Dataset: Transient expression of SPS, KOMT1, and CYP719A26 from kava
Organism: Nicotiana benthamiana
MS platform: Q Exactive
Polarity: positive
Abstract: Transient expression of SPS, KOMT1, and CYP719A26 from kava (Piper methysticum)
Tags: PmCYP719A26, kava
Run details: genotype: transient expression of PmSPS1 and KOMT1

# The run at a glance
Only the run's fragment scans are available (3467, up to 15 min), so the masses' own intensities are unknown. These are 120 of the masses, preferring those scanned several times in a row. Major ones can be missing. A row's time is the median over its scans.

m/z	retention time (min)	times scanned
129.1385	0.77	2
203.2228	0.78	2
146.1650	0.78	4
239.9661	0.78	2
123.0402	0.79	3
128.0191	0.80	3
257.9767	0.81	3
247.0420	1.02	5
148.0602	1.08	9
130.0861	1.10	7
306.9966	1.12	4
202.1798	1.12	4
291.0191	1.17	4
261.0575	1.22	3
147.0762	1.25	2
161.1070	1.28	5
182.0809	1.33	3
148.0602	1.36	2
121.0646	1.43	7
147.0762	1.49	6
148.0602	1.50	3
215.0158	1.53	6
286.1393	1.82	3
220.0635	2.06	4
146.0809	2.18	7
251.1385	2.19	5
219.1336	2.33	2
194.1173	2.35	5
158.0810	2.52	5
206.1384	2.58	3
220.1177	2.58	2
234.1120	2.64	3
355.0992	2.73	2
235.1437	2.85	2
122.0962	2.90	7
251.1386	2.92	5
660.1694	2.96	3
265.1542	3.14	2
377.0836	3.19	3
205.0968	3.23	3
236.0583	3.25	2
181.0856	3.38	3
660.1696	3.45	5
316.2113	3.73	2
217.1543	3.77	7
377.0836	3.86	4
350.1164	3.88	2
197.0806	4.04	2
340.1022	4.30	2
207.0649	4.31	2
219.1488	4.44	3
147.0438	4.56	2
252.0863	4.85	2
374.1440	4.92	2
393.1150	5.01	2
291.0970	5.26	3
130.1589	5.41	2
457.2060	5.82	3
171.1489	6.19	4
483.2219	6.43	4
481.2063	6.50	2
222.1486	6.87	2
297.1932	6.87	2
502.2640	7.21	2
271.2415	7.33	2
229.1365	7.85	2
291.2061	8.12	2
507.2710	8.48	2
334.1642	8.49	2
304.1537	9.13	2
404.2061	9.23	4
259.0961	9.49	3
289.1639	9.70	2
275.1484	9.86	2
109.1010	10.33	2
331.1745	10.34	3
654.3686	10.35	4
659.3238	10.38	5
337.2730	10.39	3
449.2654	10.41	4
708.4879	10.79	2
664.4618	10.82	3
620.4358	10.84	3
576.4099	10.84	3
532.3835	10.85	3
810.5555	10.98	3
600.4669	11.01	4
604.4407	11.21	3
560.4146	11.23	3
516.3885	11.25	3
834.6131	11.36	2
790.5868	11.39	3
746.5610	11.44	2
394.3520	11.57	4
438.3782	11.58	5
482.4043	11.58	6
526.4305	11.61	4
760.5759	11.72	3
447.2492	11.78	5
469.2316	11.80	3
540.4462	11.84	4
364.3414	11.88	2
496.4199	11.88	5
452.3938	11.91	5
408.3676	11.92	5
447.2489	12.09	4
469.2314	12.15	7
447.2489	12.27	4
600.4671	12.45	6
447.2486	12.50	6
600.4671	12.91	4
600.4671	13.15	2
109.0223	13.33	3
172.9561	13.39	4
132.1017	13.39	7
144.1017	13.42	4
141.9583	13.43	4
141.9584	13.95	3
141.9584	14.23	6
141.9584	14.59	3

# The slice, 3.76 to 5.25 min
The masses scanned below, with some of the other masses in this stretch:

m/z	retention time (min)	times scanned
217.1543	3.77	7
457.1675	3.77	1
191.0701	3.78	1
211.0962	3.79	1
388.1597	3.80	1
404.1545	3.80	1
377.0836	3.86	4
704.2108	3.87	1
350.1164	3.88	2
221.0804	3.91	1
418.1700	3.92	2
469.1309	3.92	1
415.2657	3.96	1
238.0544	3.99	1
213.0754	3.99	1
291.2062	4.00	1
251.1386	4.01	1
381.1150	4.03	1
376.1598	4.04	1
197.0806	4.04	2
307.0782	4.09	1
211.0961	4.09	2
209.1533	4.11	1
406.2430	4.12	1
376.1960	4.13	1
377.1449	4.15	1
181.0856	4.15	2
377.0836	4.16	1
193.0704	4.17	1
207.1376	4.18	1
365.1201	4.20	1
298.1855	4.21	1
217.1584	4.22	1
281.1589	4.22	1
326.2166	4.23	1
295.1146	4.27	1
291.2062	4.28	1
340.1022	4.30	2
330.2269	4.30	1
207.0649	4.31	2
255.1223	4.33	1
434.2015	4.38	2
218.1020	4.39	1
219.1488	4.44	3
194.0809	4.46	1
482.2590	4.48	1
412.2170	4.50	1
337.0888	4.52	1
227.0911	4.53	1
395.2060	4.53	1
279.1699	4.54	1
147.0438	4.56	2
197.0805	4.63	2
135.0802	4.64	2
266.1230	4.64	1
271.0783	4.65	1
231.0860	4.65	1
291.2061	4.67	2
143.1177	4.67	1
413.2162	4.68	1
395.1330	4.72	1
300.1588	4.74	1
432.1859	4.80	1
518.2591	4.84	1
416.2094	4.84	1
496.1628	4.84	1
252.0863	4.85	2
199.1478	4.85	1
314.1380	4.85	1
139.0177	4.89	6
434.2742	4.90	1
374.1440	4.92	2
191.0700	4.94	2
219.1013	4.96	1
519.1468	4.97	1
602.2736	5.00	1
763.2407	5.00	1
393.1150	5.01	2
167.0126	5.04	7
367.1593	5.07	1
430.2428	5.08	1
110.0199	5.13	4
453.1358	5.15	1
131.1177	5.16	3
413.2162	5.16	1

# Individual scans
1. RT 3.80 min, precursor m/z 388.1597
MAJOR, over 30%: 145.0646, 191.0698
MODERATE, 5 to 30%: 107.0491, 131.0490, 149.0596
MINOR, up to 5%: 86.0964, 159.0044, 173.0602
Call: Best ion formula, uncertain: C17H26NO9+. Confidence 0.74.
Peak assignments: 191.0698: C11H11O3+; 149.0596: C9H9O2+; 145.0646: C10H9O+; 131.0490: C9H7O+; 107.0491: C7H7O+

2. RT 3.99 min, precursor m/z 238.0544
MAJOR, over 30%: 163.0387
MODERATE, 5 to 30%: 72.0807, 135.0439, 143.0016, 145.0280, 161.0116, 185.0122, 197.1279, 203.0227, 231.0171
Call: Probably not a sample metabolite as such: calcium adduct ion, CaC7H18O4S+. Confidence 0.79.

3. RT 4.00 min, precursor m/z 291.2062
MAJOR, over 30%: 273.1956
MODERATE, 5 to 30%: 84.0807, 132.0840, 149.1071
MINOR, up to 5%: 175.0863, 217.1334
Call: Likely formula C17H26N2O2 ([M+H]+, ion C17H27N2O2+). Confidence 1.00. Likely class: Pyridines and derivatives.
Peak assignments: 273.1956: C17H25N2O+; 175.0863: C10H11N2O+; 149.1071: C9H13N2+; 84.0807: C5H10N+

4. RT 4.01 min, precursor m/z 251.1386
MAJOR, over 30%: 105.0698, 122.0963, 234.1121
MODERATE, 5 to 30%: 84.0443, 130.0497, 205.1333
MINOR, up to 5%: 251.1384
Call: Likely formula C13H18N2O3 ([M+H]+, ion C13H19N2O3+). Confidence 0.99.
Possible structures for C13H18N2O3 [M+H]+ (probability): 23% 2-amino-5-oxo-5-(2-phenylethylamino)pentanoic acid, NC(CCC(=O)NCCc1ccccc1)C(=O)O (in silico); 77% other
Peak assignments: 251.1384: C13H19N2O3+ precursor; 234.1121: C13H16NO3+; 205.1333: C12H17N2O+; 130.0497: C5H8NO3+; 122.0963: C8H12N+; 105.0698: C8H9+; 84.0443: C4H6NO+

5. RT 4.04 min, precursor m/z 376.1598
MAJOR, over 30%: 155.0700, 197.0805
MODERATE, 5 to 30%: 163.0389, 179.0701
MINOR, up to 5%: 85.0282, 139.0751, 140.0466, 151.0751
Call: Tentatively COc1cc(C(C)=O)cc(OC)c1OC1OC(CO)C(O)C(O)C1O or a related isomer (C16H22O9, [M+NH4]+). Confidence 0.51.
Possible structures for C16H22O9 [M+NH4]+ (probability): 38% COc1cc(C(C)=O)cc(OC)c1OC1OC(CO)C(O)C(O)C1O; 62% other
Peak assignments: 197.0805: C10H13O4+; 179.0701: C10H11O3+; 163.0389: C9H7O3+; 155.0700: C8H11O3+; 139.0751: C8H11O2+

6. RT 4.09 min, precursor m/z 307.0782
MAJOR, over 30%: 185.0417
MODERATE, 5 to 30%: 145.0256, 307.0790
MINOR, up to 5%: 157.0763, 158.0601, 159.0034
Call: Likely formula C13H16O7 ([M+Na]+, ion C13H16NaO7+). Confidence 0.97.
Possible structures for C13H16O7 [M+Na]+ (probability): 28% Benzoyl-beta-D-glucoside, O=C(OC1OC(CO)C(O)C(O)C1O)c1ccccc1; 21% Helicin, O=Cc1ccccc1OC1OC(CO)C(O)C(O)C1O; 4% Helicid, O=Cc1ccc(OC2OC(CO)C(O)C(O)C2O)cc1; 47% other
Peak assignments: 307.0790: C13H16NaO7+ precursor; 185.0417: C6H10NaO5+; 145.0256: C7H6NaO2+

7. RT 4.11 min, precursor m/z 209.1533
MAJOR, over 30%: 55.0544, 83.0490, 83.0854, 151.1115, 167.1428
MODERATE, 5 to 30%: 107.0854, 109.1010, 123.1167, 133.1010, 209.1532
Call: Ion formula C13H21O2+; adduct and structure open. Confidence 1.00.
Peak assignments: 209.1532: C13H21O2+ precursor; 167.1428: C11H19O+; 151.1115: C10H15O+; 133.1010: C10H13+; 123.1167: C9H15+; 109.1010: C8H13+; 107.0854: C8H11+; 83.0854: C6H11+; 83.0490: C5H7O+; 55.0544: C4H7+

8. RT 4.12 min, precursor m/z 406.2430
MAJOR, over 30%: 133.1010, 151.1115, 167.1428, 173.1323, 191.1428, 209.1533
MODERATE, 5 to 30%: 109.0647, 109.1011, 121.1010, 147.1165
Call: Likely formula C19H32O8 ([M+NH4]+, ion C19H36NO8+). Confidence 0.99.
Peak assignments: 209.1533: C13H21O2+; 191.1428: C13H19O+; 173.1323: C13H17+; 167.1428: C11H19O+; 151.1115: C10H15O+; 147.1165: C11H15+; 133.1010: C10H13+; 121.1010: C9H13+; 109.1011: C8H13+; 109.0647: C7H9O+

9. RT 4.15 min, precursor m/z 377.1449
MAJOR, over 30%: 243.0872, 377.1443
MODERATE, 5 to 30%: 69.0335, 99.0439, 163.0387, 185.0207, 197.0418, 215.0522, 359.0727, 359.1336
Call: C17H20N4O6, [M+H]+: Riboflavin or an isomer (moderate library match). Cc1cc2nc3c(=O)[nH]c(=O)nc-3n(CC(O)C(O)C(O)CO)c2cc1C.
Peak assignments: 377.1443: C17H21N4O6+ precursor; 359.1336: C17H19N4O5+; 243.0872: C12H11N4O2+; 99.0439: C5H7O2+; 69.0335: C4H5O+

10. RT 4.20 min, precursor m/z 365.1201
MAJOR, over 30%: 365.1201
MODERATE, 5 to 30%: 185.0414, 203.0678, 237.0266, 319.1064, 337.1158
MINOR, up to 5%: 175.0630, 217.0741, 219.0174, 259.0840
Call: Likely formula C16H22O8 ([M+Na]+, ion C16H22NaO8+). Confidence 0.85.
Peak assignments: 365.1201: C16H22NaO8+ precursor; 203.0678: C10H12NaO3+; 185.0414: C6H10NaO5+

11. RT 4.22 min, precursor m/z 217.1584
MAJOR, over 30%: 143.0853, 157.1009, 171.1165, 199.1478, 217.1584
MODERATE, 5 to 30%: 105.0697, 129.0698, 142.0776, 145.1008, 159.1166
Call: Ion formula C15H21O+; adduct and structure open. Confidence 1.00. Likely class: Prenol lipids.
Peak assignments: 217.1584: C15H21O+ precursor; 199.1478: C15H19+; 171.1165: C13H15+; 159.1166: C12H15+; 157.1009: C12H13+; 145.1008: C11H13+; 143.0853: C11H11+; 142.0776: C11H10+•; 129.0698: C10H9+; 105.0697: C8H9+

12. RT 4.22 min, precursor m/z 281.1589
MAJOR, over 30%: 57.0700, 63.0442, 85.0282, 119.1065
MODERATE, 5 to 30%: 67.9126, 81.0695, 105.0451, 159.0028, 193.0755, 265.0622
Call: Likely formula C12H24O7 ([M+H]+, ion C12H25O7+). Confidence 0.97. Likely class: Organooxygen compounds.
Possible structures for C12H24O7 [M+H]+ (probability): 22% 2-(2-butoxyethoxy)-6-(hydroxymethyl)oxane-3,4,5-triol, CCCCOCCOC1OC(CO)C(O)C(O)C1O (in silico); 78% other
Peak assignments: 119.1065: C6H15O2+; 85.0282: C4H5O2+; 81.0695: C6H9+; 63.0442: C2H7O2+; 57.0700: C4H9+

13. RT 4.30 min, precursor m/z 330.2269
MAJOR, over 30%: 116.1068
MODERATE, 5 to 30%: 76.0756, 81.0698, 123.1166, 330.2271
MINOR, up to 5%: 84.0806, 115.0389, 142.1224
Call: Likely formula C17H31NO5 ([M+H]+, ion C17H32NO5+). Confidence 0.97.
Possible structures for C17H31NO5 [M+H]+ (probability): 9% COCCN1C(C)(C)CC(OC(=O)CCCC(=O)O)CC1(C)C (in silico); 6% COCCN1C(C)(C)CC(OC(=O)CCC(=O)OC)CC1(C)C (in silico); 85% other
Peak assignments: 330.2271: C17H32NO5+ precursor; 123.1166: C9H15+; 116.1068: C6H14NO+; 115.0389: C5H7O3+; 81.0698: C6H9+; 76.0756: C3H10NO+

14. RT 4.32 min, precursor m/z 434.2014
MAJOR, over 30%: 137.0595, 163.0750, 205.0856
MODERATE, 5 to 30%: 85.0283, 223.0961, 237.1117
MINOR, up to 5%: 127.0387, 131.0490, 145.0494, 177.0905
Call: Likely formula C19H28O10 ([M+NH4]+, ion C19H32NO10+). Confidence 0.99.
Peak assignments: 237.1117: C13H17O4+; 223.0961: C12H15O4+; 205.0856: C12H13O3+; 163.0750: C10H11O2+; 145.0494: C6H9O4+; 137.0595: C8H9O2+; 131.0490: C9H7O+; 85.0283: C4H5O2+

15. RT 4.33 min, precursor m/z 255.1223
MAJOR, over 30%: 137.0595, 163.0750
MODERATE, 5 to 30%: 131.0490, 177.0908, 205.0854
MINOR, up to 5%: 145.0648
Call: Likely formula C13H18O5 ([M+H]+, ion C13H19O5+). Confidence 0.91.
Possible structures for C13H18O5 [M+H]+ (probability): 6% 4-hydroxy-6-(4-hydroxy-3-methoxyphenyl)hexanoic acid, COc1cc(CCC(O)CCC(=O)O)ccc1O; 5% ethyl 2-hydroxy-4-(4-hydroxy-3-methoxyphenyl)butanoate, CCOC(=O)C(O)CCc1ccc(O)c(OC)c1; 4% COC(=O)CC(O)CCc1ccc(O)c(OC)c1 (in silico); 3% COc1cc(CCC(=O)CC(O)CO)ccc1O (in silico); 82% other
Peak assignments: 205.0854: C12H13O3+; 177.0908: C11H13O2+; 163.0750: C10H11O2+; 145.0648: C10H9O+; 137.0595: C8H9O2+; 131.0490: C9H7O+

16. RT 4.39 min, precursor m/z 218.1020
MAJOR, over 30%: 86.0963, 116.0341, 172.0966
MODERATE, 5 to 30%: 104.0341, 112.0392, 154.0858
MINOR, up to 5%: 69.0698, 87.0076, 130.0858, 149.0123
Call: Likely formula C9H15NO5 ([M+H]+, ion C9H16NO5+). Confidence 1.00.
Possible structures for C9H15NO5 [M+H]+ (probability): 20% 2-[(2-carboxyacetyl)amino]-4-methylpentanoic acid, CC(C)CC(NC(=O)CC(=O)O)C(=O)O (in silico); 80% other
Peak assignments: 172.0966: C8H14NO3+; 154.0858: C8H12NO2+; 130.0858: C6H12NO2+; 116.0341: C4H6NO3+; 112.0392: C5H6NO2+; 104.0341: C3H6NO3+; 87.0076: C3H3O3+; 86.0963: C5H12N+; 69.0698: C5H9+

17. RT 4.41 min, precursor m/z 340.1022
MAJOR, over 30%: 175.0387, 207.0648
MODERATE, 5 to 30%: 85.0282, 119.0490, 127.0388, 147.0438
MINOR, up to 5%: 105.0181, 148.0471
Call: Ion formula C15H18NO8+; adduct and structure open. Confidence 1.00.
Peak assignments: 207.0648: C11H11O4+; 175.0387: C10H7O3+; 147.0438: C9H7O2+; 127.0388: C6H7O3+; 119.0490: C8H7O+; 105.0181: C3H5O4+; 85.0282: C4H5O2+

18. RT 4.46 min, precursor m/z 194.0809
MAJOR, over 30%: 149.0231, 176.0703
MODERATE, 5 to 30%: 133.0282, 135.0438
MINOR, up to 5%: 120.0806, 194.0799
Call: Likely formula C10H11NO3 ([M+H]+, ion C10H12NO3+). Confidence 0.91.
Possible structures for C10H11NO3 [M+H]+ (probability): 10% 2-(dimethylcarbamoyl)benzoic acid, CN(C)C(=O)c1ccccc1C(=O)O; 7% 2-(ethylcarbamoyl)benzoic acid, CCNC(=O)c1ccccc1C(=O)O (in silico); 83% other
Peak assignments: 194.0799: C10H12NO3+ precursor; 176.0703: C10H10NO2+; 149.0231: C8H5O3+; 135.0438: C8H7O2+; 133.0282: C8H5O2+

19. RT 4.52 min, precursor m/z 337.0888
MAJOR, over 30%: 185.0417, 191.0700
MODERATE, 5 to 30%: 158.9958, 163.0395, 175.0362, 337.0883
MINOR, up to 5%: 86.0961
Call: Likely formula C14H18O8 ([M+Na]+, ion C14H18NaO8+). Confidence 0.99.
Peak assignments: 337.0883: C14H18NaO8+ precursor; 191.0700: C11H11O3+; 185.0417: C6H10NaO5+; 175.0362: C8H8NaO3+; 163.0395: C9H7O3+

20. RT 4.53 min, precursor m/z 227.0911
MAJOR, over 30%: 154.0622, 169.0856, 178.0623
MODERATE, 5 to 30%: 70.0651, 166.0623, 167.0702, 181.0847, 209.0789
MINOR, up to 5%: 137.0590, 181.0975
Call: Level 4: C11H14O5 | [M+H]+.
Peak assignments: 181.0847: C10H13O3+; 178.0623: C10H10O3+•; 169.0856: C9H13O3+; 167.0702: C9H11O3+; 166.0623: C9H10O3+•; 154.0622: C8H10O3+•

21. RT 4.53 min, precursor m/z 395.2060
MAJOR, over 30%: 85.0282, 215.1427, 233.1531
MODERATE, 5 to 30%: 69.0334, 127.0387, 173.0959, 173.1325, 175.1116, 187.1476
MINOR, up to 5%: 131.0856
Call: Ion formula C21H31O7+; adduct and structure open. Confidence 0.99.
Peak assignments: 233.1531: C15H21O2+; 215.1427: C15H19O+; 187.1476: C14H19+; 175.1116: C12H15O+; 173.1325: C13H17+; 173.0959: C12H13O+; 131.0856: C10H11+; 127.0387: C6H7O3+; 85.0282: C4H5O2+; 69.0334: C4H5O+

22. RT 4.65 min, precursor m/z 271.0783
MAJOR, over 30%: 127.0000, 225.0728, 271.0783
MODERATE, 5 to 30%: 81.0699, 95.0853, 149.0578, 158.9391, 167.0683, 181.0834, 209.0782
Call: Likely formula C10H16O7 ([M+Na]+, ion C10H16NaO7+). Confidence 0.93.
Peak assignments: 271.0783: C10H16NaO7+ precursor; 225.0728: C9H14NaO5+; 209.0782: C9H14NaO4+; 181.0834: C8H14NaO3+; 167.0683: C7H12NaO3+; 149.0578: C7H10NaO2+; 127.0000: C3H4NaO4+; 95.0853: C7H11+; 81.0699: C6H9+

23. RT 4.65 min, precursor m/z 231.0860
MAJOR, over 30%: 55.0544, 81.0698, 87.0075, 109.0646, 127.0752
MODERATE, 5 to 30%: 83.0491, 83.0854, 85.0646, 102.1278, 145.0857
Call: Ion formula C10H15O6+; adduct and structure open. Confidence 0.99.
Peak assignments: 145.0857: C7H13O3+; 127.0752: C7H11O2+; 109.0646: C7H9O+; 87.0075: C3H3O3+; 85.0646: C5H9O+; 83.0854: C6H11+; 83.0491: C5H7O+; 81.0698: C6H9+; 55.0544: C4H7+

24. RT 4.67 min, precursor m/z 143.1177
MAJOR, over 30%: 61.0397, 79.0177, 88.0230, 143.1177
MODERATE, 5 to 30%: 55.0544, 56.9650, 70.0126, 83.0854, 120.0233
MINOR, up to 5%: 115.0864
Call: Likely formula C7H14N2O ([M+H]+, ion C7H15N2O+). Confidence 0.95.
Possible structures for C7H14N2O [M+H]+ (probability): 35% cyclohexylurea, NC(=O)NC1CCCCC1; 4% N-cyclohexyl-N-methylnitrous amide, CN(N=O)C1CCCCC1; 61% other
Peak assignments: 143.1177: C7H15N2O+ precursor; 115.0864: C5H11N2O+; 83.0854: C6H11+; 55.0544: C4H7+

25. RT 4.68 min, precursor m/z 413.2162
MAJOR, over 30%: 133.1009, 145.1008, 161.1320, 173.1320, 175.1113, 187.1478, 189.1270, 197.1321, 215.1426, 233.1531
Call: Ion formula C21H33O8+; adduct and structure open. Confidence 0.99.
Peak assignments: 233.1531: C15H21O2+; 215.1426: C15H19O+; 197.1321: C15H17+; 189.1270: C13H17O+; 187.1478: C14H19+; 175.1113: C12H15O+; 173.1320: C13H17+; 161.1320: C12H17+; 145.1008: C11H13+; 133.1009: C10H13+

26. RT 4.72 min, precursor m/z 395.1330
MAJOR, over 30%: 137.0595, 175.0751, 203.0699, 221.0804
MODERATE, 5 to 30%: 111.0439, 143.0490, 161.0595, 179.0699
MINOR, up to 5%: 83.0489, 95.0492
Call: Ion formula C19H23O9+; adduct and structure open. Confidence 0.99.
Peak assignments: 221.0804: C12H13O4+; 203.0699: C12H11O3+; 179.0699: C10H11O3+; 175.0751: C11H11O2+; 161.0595: C10H9O2+; 143.0490: C10H7O+; 137.0595: C8H9O2+; 111.0439: C6H7O2+; 95.0492: C6H7O+

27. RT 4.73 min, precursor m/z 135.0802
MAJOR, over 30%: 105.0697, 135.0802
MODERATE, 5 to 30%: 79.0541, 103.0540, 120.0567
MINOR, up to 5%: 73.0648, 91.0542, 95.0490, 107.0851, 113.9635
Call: Ion formula C9H11O+; adduct and structure open. May be an in-source fragment. Confidence 1.00.
Peak assignments: 135.0802: C9H11O+ precursor; 120.0567: C8H8O+•; 107.0851: C8H11+; 105.0697: C8H9+; 103.0540: C8H7+; 95.0490: C6H7O+; 79.0541: C6H7+

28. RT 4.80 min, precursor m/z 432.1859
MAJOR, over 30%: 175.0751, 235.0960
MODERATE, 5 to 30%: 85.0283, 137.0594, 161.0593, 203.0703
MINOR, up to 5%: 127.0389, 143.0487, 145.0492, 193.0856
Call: Likely formula C19H26O10 ([M+NH4]+, ion C19H30NO10+). Confidence 1.00.
Peak assignments: 235.0960: C13H15O4+; 203.0703: C12H11O3+; 175.0751: C11H11O2+; 161.0593: C10H9O2+; 145.0492: C6H9O4+; 143.0487: C10H7O+; 137.0594: C8H9O2+; 85.0283: C4H5O2+

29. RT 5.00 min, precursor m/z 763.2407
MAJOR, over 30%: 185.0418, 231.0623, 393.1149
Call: Best ion formula, uncertain: C34H44NaO18+. Confidence 0.88.
Peak assignments: 393.1149: C17H22NaO9+; 231.0623: C11H12NaO4+; 185.0418: C6H10NaO5+

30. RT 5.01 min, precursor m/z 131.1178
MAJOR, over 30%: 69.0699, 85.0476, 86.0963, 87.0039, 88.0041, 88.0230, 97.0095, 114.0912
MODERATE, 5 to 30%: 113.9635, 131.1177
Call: Likely formula C6H14N2O ([M+H]+, ion C6H15N2O+). Much of the strong signal is not assigned to this ion.

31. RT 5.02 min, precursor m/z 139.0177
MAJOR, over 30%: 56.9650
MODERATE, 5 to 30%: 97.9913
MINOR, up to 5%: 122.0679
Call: Probably not a sample metabolite as such: calcium adduct ion, CaC4H7N2O+. A better scan would help confirm this. Confidence 0.90.

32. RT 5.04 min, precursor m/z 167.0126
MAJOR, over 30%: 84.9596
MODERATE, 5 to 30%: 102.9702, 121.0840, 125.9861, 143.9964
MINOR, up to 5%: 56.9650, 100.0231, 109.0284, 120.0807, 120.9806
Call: Likely inorganic or metal-containing ion. Confidence 0.80.

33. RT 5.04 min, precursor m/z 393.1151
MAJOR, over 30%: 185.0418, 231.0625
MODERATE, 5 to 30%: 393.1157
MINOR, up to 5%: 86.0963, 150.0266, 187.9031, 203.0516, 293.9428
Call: Likely formula C17H22O9 ([M+Na]+, ion C17H22NaO9+). Confidence 0.83.
Possible structures for C17H22O9 [M+Na]+ (probability): 13% COc1cc(C=CC(=O)OC2OC(CO)C(O)C(O)C2O)cc(OC)c1; 8% COc1cccc(OC)c1C=CC(=O)OC1OC(CO)C(O)C(O)C1O; 5% Aceratioside, O=C(O)C1CCc2c(cc(O)cc2OC2OC(CO)C(O)C(O)C2O)C1; 74% other
Peak assignments: 393.1157: C17H22NaO9+ precursor; 231.0625: C11H12NaO4+; 185.0418: C6H10NaO5+

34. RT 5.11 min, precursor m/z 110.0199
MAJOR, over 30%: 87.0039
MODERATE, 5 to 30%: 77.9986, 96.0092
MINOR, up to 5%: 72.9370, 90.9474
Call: Likely inorganic or metal-containing ion. Confidence 0.92.

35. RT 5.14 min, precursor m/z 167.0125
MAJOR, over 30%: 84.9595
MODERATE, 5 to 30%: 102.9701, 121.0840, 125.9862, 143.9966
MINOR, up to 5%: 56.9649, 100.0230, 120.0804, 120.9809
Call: Likely inorganic or metal-containing ion. A better scan would help confirm this. Confidence 0.78.

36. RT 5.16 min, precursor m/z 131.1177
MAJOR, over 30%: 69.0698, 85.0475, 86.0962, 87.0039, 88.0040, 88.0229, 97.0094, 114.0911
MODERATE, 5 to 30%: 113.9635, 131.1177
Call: Likely formula C6H14N2O ([M+H]+, ion C6H15N2O+). Much of the strong signal is not assigned to this ion.

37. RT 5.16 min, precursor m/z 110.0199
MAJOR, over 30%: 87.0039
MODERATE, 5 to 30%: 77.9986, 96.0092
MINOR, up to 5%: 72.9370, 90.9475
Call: Likely inorganic or metal-containing ion. Confidence 0.92.

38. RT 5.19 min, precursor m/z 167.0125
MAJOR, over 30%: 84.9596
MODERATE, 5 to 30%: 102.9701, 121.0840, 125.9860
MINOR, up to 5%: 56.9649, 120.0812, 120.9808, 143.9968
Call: Likely inorganic or metal-containing ion. A better scan would help confirm this. Confidence 0.78.

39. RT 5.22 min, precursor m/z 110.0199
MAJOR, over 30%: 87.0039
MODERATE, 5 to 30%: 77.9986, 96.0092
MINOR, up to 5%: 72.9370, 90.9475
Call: Likely inorganic or metal-containing ion. Confidence 0.92.

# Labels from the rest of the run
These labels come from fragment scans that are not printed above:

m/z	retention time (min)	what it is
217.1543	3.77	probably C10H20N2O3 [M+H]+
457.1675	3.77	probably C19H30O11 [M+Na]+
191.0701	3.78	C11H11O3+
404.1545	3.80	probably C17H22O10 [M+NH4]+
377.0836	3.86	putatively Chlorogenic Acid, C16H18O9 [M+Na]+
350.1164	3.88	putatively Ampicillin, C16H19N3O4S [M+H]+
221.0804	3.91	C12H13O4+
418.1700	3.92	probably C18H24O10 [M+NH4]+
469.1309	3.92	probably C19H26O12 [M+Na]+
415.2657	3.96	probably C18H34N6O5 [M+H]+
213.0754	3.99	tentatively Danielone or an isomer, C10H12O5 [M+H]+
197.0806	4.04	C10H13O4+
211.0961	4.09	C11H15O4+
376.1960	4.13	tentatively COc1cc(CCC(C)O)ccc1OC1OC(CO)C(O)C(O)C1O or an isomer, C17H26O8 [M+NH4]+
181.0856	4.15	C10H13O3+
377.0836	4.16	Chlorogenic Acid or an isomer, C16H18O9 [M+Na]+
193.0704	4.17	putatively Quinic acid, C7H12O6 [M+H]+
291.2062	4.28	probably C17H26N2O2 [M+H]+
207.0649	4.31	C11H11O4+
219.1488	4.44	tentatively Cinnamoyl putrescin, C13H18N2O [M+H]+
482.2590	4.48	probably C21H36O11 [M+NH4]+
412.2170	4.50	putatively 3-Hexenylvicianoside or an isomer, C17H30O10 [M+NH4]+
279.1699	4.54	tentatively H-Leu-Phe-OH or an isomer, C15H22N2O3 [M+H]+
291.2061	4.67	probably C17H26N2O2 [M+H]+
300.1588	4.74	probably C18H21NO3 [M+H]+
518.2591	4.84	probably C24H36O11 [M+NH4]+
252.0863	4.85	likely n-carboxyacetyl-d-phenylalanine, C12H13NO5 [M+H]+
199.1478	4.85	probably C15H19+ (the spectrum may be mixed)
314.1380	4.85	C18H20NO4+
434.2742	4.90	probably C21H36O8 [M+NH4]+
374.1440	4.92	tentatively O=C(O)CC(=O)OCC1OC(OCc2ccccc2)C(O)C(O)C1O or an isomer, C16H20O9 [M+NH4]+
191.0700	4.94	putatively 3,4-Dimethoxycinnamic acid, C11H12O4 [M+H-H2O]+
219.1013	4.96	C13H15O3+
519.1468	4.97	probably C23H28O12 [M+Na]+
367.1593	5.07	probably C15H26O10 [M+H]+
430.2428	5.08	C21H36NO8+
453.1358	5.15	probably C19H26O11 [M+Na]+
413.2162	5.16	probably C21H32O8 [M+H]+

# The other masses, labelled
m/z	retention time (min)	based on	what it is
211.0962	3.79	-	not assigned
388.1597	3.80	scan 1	tentatively C17H26NO9+
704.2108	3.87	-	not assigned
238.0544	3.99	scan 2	probably a calcium adduct ion
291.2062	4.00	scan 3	probably C17H26N2O2 [M+H]+
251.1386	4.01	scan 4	probably C13H18N2O3 [M+H]+
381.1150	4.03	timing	probably [M+Na]+ of the molecule that gives 376.1598 (tentatively COc1cc(C(C)=O)cc(OC)c1OC1OC(CO)C(O)C(O)C1O or an isomer)
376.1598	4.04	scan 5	tentatively COc1cc(C(C)=O)cc(OC)c1OC1OC(CO)C(O)C(O)C1O or an isomer, C16H22O9 [M+NH4]+
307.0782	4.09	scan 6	probably C13H16O7 [M+Na]+
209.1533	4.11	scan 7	C13H21O2+
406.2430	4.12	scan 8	probably C19H32O8 [M+NH4]+
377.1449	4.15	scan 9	tentatively Riboflavin or an isomer, C17H20N4O6 [M+H]+
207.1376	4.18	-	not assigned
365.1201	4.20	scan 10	probably C16H22O8 [M+Na]+
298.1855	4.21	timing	probably [M+NH4]+ of the molecule that gives 281.1589 (C12H24O7)
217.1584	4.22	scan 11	C15H21O+
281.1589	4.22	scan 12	probably C12H24O7 [M+H]+
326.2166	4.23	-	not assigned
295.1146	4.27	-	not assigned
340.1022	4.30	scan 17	C15H18NO8+
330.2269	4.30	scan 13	probably C17H31NO5 [M+H]+
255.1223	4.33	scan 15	probably C13H18O5 [M+H]+
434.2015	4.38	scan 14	probably C19H28O10 [M+NH4]+
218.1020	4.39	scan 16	probably C9H15NO5 [M+H]+
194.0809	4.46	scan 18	probably C10H11NO3 [M+H]+
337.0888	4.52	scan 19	probably C14H18O8 [M+Na]+
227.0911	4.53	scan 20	probably C11H14O5 [M+H]+
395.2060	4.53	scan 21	C21H31O7+
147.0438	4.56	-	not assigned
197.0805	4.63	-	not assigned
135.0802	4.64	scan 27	C9H11O+
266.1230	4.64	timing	probably [M+NH4]+ of the molecule that gives 271.0783 (C10H16O7)
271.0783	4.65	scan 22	probably C10H16O7 [M+Na]+
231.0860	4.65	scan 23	C10H15O6+
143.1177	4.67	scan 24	probably C7H14N2O [M+H]+
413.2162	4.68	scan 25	C21H33O8+
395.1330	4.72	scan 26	C19H23O9+
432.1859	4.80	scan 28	probably C19H26O10 [M+NH4]+
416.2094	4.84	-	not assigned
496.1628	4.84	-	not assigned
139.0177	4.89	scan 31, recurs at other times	probably a calcium adduct ion (perhaps background, or a peak's tail)
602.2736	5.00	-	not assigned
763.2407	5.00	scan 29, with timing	probably [2M+Na]+ of the molecule that gives 393.1150 (C17H22O9)
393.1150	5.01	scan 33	probably C17H22O9 [M+Na]+
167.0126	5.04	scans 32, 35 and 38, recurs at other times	probably an inorganic or metal-containing ion (perhaps background, or a peak's tail)
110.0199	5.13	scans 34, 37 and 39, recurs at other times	probably an inorganic or metal-containing ion (perhaps background, or a peak's tail)
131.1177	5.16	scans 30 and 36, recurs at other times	probably C6H14N2O [M+H]+ (the spectrum may be mixed) (perhaps background, or a peak's tail)

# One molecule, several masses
- At 4.04 min, 2 masses probably come from one molecule, tentatively COc1cc(C(C)=O)cc(OC)c1OC1OC(CO)C(O)C(O)C1O or an isomer (C16H22O9): 376.1598 [M+NH4]+ and 381.1150 [M+Na]+.
- At 4.22 min, 2 masses probably come from one molecule, C12H24O7: 281.1589 [M+H]+ and 298.1855 [M+NH4]+.
- At 4.65 min, 2 masses probably come from one molecule, C10H16O7: 271.0783 [M+Na]+ and 266.1230 [M+NH4]+.
- At 5.01 min, 2 masses probably come from one molecule, C17H22O9: 393.1150 [M+Na]+ and 763.2407 [2M+Na]+.